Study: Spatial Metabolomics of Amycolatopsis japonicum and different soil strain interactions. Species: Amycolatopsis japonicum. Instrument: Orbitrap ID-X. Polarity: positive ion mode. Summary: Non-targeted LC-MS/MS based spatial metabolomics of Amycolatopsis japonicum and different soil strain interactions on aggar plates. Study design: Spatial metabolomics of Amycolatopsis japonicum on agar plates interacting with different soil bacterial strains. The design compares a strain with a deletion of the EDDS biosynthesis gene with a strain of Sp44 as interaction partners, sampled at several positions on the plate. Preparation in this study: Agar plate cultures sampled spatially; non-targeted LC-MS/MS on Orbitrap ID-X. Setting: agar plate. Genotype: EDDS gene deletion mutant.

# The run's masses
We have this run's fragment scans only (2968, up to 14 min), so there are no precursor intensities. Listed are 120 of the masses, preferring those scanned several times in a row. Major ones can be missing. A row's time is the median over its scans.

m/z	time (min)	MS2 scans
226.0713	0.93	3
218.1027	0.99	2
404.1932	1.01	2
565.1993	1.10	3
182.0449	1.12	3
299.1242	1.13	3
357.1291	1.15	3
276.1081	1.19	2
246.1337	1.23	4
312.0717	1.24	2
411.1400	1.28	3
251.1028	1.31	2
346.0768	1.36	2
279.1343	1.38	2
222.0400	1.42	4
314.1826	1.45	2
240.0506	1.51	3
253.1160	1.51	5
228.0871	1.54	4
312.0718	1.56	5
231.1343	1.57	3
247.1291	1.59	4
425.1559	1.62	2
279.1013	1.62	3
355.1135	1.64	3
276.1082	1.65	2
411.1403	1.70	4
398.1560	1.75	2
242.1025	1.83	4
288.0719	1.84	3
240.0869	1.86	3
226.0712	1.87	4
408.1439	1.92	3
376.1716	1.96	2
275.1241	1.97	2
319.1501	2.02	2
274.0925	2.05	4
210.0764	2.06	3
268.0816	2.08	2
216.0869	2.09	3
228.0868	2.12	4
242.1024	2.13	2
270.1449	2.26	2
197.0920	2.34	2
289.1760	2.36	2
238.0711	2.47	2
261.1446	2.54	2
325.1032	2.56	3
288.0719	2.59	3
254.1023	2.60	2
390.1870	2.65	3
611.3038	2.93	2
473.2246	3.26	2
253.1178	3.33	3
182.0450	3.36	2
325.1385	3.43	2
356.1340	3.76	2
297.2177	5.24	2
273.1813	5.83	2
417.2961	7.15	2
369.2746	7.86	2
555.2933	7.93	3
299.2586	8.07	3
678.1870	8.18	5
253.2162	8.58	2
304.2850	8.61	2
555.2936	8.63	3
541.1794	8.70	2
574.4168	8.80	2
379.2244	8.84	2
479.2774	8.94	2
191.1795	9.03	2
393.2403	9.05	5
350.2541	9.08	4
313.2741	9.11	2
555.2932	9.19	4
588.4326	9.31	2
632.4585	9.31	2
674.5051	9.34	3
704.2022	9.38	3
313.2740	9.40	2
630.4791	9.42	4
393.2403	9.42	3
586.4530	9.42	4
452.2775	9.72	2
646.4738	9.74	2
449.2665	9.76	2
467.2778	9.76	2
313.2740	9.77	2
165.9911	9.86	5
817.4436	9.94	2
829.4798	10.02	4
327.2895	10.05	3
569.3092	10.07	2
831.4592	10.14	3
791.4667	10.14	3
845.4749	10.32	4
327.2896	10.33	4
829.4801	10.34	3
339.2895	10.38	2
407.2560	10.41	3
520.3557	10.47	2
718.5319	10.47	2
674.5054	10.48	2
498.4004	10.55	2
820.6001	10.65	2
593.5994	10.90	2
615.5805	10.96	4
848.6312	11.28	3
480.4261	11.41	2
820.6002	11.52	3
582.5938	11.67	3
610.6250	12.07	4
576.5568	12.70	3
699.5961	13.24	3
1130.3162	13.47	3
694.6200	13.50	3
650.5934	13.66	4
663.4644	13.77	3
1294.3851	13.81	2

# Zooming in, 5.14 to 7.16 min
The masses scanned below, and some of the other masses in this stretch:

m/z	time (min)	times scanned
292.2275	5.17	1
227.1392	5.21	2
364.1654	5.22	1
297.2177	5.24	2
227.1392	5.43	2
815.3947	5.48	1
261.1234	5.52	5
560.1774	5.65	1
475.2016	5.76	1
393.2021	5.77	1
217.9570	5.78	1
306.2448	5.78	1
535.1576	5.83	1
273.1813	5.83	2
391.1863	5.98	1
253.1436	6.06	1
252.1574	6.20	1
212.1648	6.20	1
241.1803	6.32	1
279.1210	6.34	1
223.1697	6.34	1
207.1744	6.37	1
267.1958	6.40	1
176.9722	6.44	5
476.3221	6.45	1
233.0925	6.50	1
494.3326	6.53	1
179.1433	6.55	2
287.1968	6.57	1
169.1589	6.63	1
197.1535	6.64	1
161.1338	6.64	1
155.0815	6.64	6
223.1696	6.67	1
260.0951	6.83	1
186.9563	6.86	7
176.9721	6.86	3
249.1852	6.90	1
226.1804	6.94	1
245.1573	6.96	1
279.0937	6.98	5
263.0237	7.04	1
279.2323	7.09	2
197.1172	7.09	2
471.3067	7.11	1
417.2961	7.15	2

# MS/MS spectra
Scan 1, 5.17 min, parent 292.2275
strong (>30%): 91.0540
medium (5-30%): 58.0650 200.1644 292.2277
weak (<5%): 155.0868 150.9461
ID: C18H30NO2+; most likely C18H30NO2 as [M]+. No structure assigned. Confidence 0.92. Likely class: Benzene and substituted derivatives.
Fragment ions: 292.2277 C18H30NO2+ (precursor) | 200.1644 C11H22NO2+ | 91.0540 C7H7+ | 58.0650 C3H8N+
Possible structures for C18H30NO2 [M]+ (probability): C[N+](C)(CCCCCCCCC(=O)O)Cc1ccccc1 (in silico), p=13% | none of these, p=87%

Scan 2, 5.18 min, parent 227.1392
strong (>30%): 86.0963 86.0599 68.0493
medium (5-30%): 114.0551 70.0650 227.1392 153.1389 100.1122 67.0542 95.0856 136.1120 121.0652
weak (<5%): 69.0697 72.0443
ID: [M+H]+ of C11H18N2O3. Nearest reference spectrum cyclo(L-Leu-L-4-Hyp), CC(C)CC1NC(=O)C2CC(O)CN2C1=O; the fit is partial, so an isomer is as likely. Class: Carboxylic acids and derivatives.
Fragment ions: 227.1392 C11H19N2O3+ (precursor) | 153.1389 C9H17N2+ | 136.1120 C9H14N+ | 114.0551 C5H8NO2+ | 86.0963 C5H12N+ | 86.0599 C4H8NO+ | 72.0443 C3H6NO+ | 70.0650 C4H8N+ | 69.0697 C5H9+ | 68.0493 C4H6N+ | 67.0542 C5H7+

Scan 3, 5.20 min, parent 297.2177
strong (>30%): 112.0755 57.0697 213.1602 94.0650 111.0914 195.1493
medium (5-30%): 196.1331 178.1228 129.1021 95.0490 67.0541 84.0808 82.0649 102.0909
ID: The ion is C16H29N2O3+. Confidence 0.99.
Fragment ions: 213.1602 C11H21N2O2+ | 196.1331 C11H18NO2+ | 195.1493 C11H19N2O+ | 178.1228 C11H16NO+ | 129.1021 C6H13N2O+ | 112.0755 C6H10NO+ | 111.0914 C6H11N2+ | 102.0909 C5H12NO+ | 95.0490 C6H7O+ | 94.0650 C6H8N+ | 84.0808 C5H10N+ | 82.0649 C5H8N+ | 67.0541 C5H7+ | 57.0697 C4H9+

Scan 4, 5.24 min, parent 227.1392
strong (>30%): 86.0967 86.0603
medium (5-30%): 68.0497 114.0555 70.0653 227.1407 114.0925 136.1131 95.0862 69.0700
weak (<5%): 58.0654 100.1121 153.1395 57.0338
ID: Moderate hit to cyclo(L-Leu-L-4-Hyp), C1(=O)C(CC(C)C)NC(=O)C2CC(O)CN12; C11H18N2O3 as [M+H]+. The formula is firmer than the structure. (Carboxylic acids and derivatives).
Fragment ions: 227.1407 C11H19N2O3+ (precursor) | 114.0555 C5H8NO2+ | 86.0967 C5H12N+ | 86.0603 C4H8NO+ | 68.0497 C4H6N+

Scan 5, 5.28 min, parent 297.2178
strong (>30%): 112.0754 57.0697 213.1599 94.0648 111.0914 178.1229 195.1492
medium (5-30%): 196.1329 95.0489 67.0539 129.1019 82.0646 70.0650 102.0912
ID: The ion is C16H29N2O3+. Confidence 0.99.
Fragment ions: 213.1599 C11H21N2O2+ | 196.1329 C11H18NO2+ | 195.1492 C11H19N2O+ | 178.1229 C11H16NO+ | 129.1019 C6H13N2O+ | 112.0754 C6H10NO+ | 111.0914 C6H11N2+ | 102.0912 C5H12NO+ | 95.0489 C6H7O+ | 94.0648 C6H8N+ | 82.0646 C5H8N+ | 70.0650 C4H8N+ | 67.0539 C5H7+ | 57.0697 C4H9+

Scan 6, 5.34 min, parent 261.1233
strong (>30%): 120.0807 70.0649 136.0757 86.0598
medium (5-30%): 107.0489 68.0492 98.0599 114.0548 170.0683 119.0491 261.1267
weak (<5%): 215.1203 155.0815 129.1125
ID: The ion is C14H17N2O3+. Confidence 1.00. Likely class: Carboxylic acids and derivatives.
Fragment ions: 155.0815 C7H11N2O2+ | 136.0757 C8H10NO+ | 120.0807 C8H10N+ | 119.0491 C8H7O+ | 114.0548 C5H8NO2+ | 107.0489 C7H7O+ | 98.0599 C5H8NO+ | 86.0598 C4H8NO+ | 70.0649 C4H8N+ | 68.0492 C4H6N+

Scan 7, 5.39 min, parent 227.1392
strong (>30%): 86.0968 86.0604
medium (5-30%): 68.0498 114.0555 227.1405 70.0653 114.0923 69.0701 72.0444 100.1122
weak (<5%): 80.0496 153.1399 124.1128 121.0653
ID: C11H18N2O3, [M+H]+: cyclo(L-Leu-L-4-Hyp) or an isomer (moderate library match). C(C)(C)CC1NC(=O)C2CC(O)CN2C1=O. Belongs to Organic acids and derivatives / Carboxylic acids and derivatives.
Fragment ions: 227.1405 C11H19N2O3+ (precursor) | 124.1128 C8H14N+ | 114.0555 C5H8NO2+ | 86.0968 C5H12N+ | 86.0604 C4H8NO+ | 80.0496 C5H6N+ | 72.0444 C3H6NO+ | 70.0653 C4H8N+ | 69.0701 C5H9+ | 68.0498 C4H6N+

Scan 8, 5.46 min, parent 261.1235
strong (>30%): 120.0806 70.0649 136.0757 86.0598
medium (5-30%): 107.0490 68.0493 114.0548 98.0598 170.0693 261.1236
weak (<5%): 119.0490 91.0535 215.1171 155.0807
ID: The ion is C14H17N2O3+. Confidence 1.00. Likely class: Carboxylic acids and derivatives.
Fragment ions: 261.1236 C14H17N2O3+ (precursor) | 215.1171 C13H15N2O+ | 155.0807 C7H11N2O2+ | 136.0757 C8H10NO+ | 120.0806 C8H10N+ | 119.0490 C8H7O+ | 114.0548 C5H8NO2+ | 107.0490 C7H7O+ | 98.0598 C5H8NO+ | 91.0535 C7H7+ | 86.0598 C4H8NO+ | 70.0649 C4H8N+ | 68.0493 C4H6N+

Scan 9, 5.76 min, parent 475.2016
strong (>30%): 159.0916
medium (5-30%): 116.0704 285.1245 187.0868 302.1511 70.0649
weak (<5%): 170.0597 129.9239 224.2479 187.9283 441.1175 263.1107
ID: C23H31N4O5S+; most likely C23H30N4O5S as [M+H]+. No structure assigned. Confidence 0.96. Likely class: Carboxylic acids and derivatives.
Fragment ions: 187.0868 C11H11N2O+ | 159.0916 C10H11N2+ | 116.0704 C5H10NO2+ | 70.0649 C4H8N+
Possible structures for C23H30N4O5S [M+H]+ (probability): CSCCC(NC(C)=O)C(=O)NC(Cc1c[nH]c2ccccc12)C(=O)N1CCCC1C(=O)O (in silico), p=22% | none of these, p=78%

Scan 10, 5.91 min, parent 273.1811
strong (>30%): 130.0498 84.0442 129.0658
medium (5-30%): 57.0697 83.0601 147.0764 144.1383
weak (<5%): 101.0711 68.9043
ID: C13H24N2O4, [M+H]+, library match (level 2). SMILES CCCCCCCC(=O)NC(CCC(N)=O)C(=O)O.
Fragment ions: 147.0764 C5H11N2O3+ (piece *NC(CCC(N)=O)C(=O)O) | 144.1383 C8H18NO+ (piece *NC(=O)CCCCCCC) | 130.0498 C5H8NO3+ (piece *C(CCC(N)=O)C(=O)O) | 129.0658 C5H9N2O2+ | 101.0711 C4H9N2O+ | 84.0442 C4H6NO+ | 83.0601 C4H7N2+ | 57.0697 C4H9+ (piece *CCCC)

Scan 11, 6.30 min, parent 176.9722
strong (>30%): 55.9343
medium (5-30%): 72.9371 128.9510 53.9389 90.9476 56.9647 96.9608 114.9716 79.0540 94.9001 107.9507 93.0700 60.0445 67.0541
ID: Likely inorganic or metal-containing ion. Confidence 0.80.

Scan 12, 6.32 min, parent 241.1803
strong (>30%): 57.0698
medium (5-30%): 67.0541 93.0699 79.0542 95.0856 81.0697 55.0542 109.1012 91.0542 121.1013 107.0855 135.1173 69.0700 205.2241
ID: C14H25O3+; most likely C14H24O3 as [M+H]+. No structure assigned. Confidence 0.75.
Fragment ions: 135.1173 C10H15+ | 121.1013 C9H13+ | 109.1012 C8H13+ | 107.0855 C8H11+ | 95.0856 C7H11+ | 93.0699 C7H9+ | 91.0542 C7H7+ | 81.0697 C6H9+ | 79.0542 C6H7+ | 69.0700 C5H9+ | 67.0541 C5H7+ | 57.0698 C4H9+ | 55.0542 C4H7+

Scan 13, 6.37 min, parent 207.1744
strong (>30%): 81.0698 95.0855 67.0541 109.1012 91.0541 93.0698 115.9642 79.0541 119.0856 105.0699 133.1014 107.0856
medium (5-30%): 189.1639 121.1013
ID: The ion is C14H23O+. Confidence 1.00.
Fragment ions: 189.1639 C14H21+ | 133.1014 C10H13+ | 121.1013 C9H13+ | 119.0856 C9H11+ | 109.1012 C8H13+ | 107.0856 C8H11+ | 105.0699 C8H9+ | 95.0855 C7H11+ | 93.0698 C7H9+ | 91.0541 C7H7+ | 81.0698 C6H9+ | 79.0541 C6H7+ | 67.0541 C5H7+

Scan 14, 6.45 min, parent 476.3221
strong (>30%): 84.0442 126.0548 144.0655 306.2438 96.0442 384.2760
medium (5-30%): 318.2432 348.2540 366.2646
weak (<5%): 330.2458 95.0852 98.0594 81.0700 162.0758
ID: C24H46NO8+; most likely C24H45NO8 as [M+H]+. No structure assigned. Confidence 0.83. Likely class: Organooxygen compounds.
Fragment ions: 366.2646 C21H36NO4+ | 348.2540 C21H34NO3+ | 144.0655 C6H10NO3+ | 126.0548 C6H8NO2+ | 96.0442 C5H6NO+ | 84.0442 C4H6NO+

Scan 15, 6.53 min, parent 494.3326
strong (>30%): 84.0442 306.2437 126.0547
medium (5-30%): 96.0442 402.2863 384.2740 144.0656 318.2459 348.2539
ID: Tentative composition C24H48NO9+. Confidence 0.64.
Fragment ions: 384.2740 C21H38NO5+ | 348.2539 C21H34NO3+ | 144.0656 C6H10NO3+ | 126.0547 C6H8NO2+ | 96.0442 C5H6NO+ | 84.0442 C4H6NO+

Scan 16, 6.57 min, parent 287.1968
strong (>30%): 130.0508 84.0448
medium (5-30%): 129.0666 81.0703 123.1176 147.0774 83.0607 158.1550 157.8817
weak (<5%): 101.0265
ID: Small ions: 84.0448 C4H6NO+, 83.0607 C4H7N2+, 81.0703 C6H9+. Possible markers: 84.0448 (glutamate or glutamine fragment).

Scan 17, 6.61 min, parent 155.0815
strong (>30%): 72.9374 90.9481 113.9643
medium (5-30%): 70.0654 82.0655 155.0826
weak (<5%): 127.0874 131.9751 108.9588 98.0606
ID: Tentative composition C7H11N2O2+. Some main peaks are unassigned, so the spectrum may be mixed.

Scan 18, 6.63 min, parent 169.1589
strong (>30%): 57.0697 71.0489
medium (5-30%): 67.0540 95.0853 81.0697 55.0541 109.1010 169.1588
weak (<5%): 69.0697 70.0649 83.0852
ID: The ion is C11H21O+. Confidence 1.00.
Fragment ions: 169.1588 C11H21O+ (precursor) | 109.1010 C8H13+ | 95.0853 C7H11+ | 81.0697 C6H9+ | 71.0489 C4H7O+ | 67.0540 C5H7+ | 57.0697 C4H9+ | 55.0541 C4H7+

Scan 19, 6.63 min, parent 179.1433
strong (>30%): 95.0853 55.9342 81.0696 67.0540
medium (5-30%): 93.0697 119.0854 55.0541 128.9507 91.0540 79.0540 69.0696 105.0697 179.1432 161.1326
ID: C12H19O+; most likely C12H18O as [M+H]+. No structure assigned. Confidence 0.77.
Fragment ions: 179.1432 C12H19O+ (precursor) | 161.1326 C12H17+ | 119.0854 C9H11+ | 105.0697 C8H9+ | 95.0853 C7H11+ | 93.0697 C7H9+ | 91.0540 C7H7+ | 81.0696 C6H9+ | 79.0540 C6H7+ | 69.0696 C5H9+ | 67.0540 C5H7+ | 55.0541 C4H7+

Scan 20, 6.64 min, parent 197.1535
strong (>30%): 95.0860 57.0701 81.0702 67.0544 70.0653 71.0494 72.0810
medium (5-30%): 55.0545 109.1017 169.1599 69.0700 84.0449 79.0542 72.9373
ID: Small ions: 95.0860 C7H11+, 81.0702 C6H9+, 79.0542 C6H7+, 71.0494 C4H7O+, 69.0700 C5H9+, 67.0544 C5H7+, 57.0701 C4H9+, 55.0545 C4H7+.

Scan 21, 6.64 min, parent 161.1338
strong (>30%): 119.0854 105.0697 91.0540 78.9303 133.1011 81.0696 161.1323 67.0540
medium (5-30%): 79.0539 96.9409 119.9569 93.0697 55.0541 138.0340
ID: Small ions: 133.1011 C10H13+, 119.0854 C9H11+, 105.0697 C8H9+, 93.0697 C7H9+, 91.0540 C7H7+, 81.0696 C6H9+, 79.0539 C6H7+, 67.0540 C5H7+, 55.0541 C4H7+. Possible markers: 91.0540 (benzyl or tropylium).

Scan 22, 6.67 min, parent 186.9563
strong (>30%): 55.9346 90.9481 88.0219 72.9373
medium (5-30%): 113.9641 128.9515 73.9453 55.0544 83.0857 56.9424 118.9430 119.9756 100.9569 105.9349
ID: Likely inorganic or metal-containing ion. Confidence 0.80.

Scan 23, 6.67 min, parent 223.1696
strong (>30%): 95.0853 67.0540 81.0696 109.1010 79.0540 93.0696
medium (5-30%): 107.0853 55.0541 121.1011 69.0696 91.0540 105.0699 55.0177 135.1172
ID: The ion is C14H23O2+. Confidence 1.00.
Fragment ions: 135.1172 C10H15+ | 121.1011 C9H13+ | 109.1010 C8H13+ | 107.0853 C8H11+ | 105.0699 C8H9+ | 95.0853 C7H11+ | 93.0696 C7H9+ | 91.0540 C7H7+ | 81.0696 C6H9+ | 79.0540 C6H7+ | 69.0696 C5H9+ | 67.0540 C5H7+ | 55.0541 C4H7+ | 55.0177 C3H3O+

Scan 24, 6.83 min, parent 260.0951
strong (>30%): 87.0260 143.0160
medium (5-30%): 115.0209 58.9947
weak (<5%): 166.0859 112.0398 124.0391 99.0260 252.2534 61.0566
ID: Tentative composition C11H18NO4S+. Confidence 0.51.
Fragment ions: 166.0859 C9H12NO2+ | 143.0160 C6H7O2S+ | 115.0209 C5H7OS+ | 87.0260 C4H7S+ | 58.9947 C2H3S+

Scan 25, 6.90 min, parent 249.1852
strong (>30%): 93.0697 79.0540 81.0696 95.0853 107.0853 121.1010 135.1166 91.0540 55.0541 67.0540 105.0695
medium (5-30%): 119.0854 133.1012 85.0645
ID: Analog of FA 18:4; mass difference -28.0313, -C2H4. So [M+H]+ of C16H24O2. Likely change: C2H4 fewer (chain two carbons shorter). The scaffold is a hypothesis.
Fragment ions: 135.1166 C10H15+ | 133.1012 C10H13+ | 121.1010 C9H13+ | 119.0854 C9H11+ | 107.0853 C8H11+ | 105.0695 C8H9+ | 95.0853 C7H11+ | 93.0697 C7H9+ | 91.0540 C7H7+ | 85.0645 C5H9O+ | 81.0696 C6H9+ | 79.0540 C6H7+ | 67.0540 C5H7+ | 55.0541 C4H7+

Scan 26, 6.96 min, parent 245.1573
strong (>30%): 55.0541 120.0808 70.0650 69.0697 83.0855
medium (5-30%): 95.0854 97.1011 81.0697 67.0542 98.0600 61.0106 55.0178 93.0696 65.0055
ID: Small ions: 97.1011 C7H13+, 95.0854 C7H11+, 83.0855 C6H11+, 81.0697 C6H9+, 69.0697 C5H9+, 67.0542 C5H7+, 55.0541 C4H7+, 55.0178 C3H3O+.

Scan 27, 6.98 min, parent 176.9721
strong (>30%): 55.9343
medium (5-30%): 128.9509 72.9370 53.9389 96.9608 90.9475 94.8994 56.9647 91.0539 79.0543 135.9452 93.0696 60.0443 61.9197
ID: Likely inorganic or metal-containing ion. Confidence 0.80.

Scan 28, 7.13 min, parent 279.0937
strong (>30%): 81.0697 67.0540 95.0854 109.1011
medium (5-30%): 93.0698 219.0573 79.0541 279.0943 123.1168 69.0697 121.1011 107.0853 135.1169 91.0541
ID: The ion is C18H16OP+.

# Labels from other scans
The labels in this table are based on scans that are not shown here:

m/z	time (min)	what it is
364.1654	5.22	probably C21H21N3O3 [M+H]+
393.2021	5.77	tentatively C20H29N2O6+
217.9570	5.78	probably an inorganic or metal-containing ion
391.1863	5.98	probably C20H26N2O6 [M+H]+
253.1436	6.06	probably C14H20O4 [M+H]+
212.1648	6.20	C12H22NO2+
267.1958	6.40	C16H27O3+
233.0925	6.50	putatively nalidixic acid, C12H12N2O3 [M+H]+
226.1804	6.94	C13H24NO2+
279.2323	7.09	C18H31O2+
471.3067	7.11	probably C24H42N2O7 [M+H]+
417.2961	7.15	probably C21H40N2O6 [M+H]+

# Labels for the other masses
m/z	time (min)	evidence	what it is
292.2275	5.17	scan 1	probably C18H30NO2 [M]+
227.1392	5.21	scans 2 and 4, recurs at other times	tentatively cyclo(L-Leu-L-4-Hyp) or an isomer, C11H18N2O3 [M+H]+ (perhaps background, or a peak's tail)
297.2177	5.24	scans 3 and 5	C16H29N2O3+
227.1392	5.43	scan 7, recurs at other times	tentatively cyclo(L-Leu-L-4-Hyp) or an isomer, C11H18N2O3 [M+H]+ (perhaps background, or a peak's tail)
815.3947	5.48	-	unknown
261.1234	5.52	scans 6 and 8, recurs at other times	C14H17N2O3+ (perhaps background, or a peak's tail)
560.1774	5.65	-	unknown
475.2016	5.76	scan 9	probably C23H30N4O5S [M+H]+
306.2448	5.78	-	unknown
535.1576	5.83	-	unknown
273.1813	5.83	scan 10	putatively CCCCCCCC(=O)NC(CCC(N)=O)C(=O)O, C13H24N2O4 [M+H]+
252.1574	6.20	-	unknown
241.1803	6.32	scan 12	probably C14H24O3 [M+H]+
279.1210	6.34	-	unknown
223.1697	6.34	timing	probably [M+H-H2O]+ of the molecule that gives 241.1803 (C14H24O3)
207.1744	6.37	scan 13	C14H23O+
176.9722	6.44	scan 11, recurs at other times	probably an inorganic or metal-containing ion (perhaps background, or a peak's tail)
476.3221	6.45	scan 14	probably C24H45NO8 [M+H]+
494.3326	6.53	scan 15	tentatively C24H48NO9+
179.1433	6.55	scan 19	probably C12H18O [M+H]+
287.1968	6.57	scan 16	unknown
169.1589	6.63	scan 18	C11H21O+
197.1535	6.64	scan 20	unknown
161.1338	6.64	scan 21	unknown
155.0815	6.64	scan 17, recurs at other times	tentatively C7H11N2O2+ (the spectrum may be mixed) (perhaps background, or a peak's tail)
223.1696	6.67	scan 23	C14H23O2+
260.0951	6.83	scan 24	tentatively C11H18NO4S+
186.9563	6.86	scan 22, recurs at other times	probably an inorganic or metal-containing ion (perhaps background, or a peak's tail)
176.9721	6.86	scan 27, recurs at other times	probably an inorganic or metal-containing ion (perhaps background, or a peak's tail)
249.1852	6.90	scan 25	probably C16H24O2 [M+H]+
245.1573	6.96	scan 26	unknown
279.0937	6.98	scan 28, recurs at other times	probably C18H16OP+ (perhaps background, or a peak's tail)
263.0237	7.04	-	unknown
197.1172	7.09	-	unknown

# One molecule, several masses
- At 6.32 min, 2 masses probably come from one molecule, C14H24O3: 241.1803 [M+H]+ and 223.1697 [M+H-H2O]+.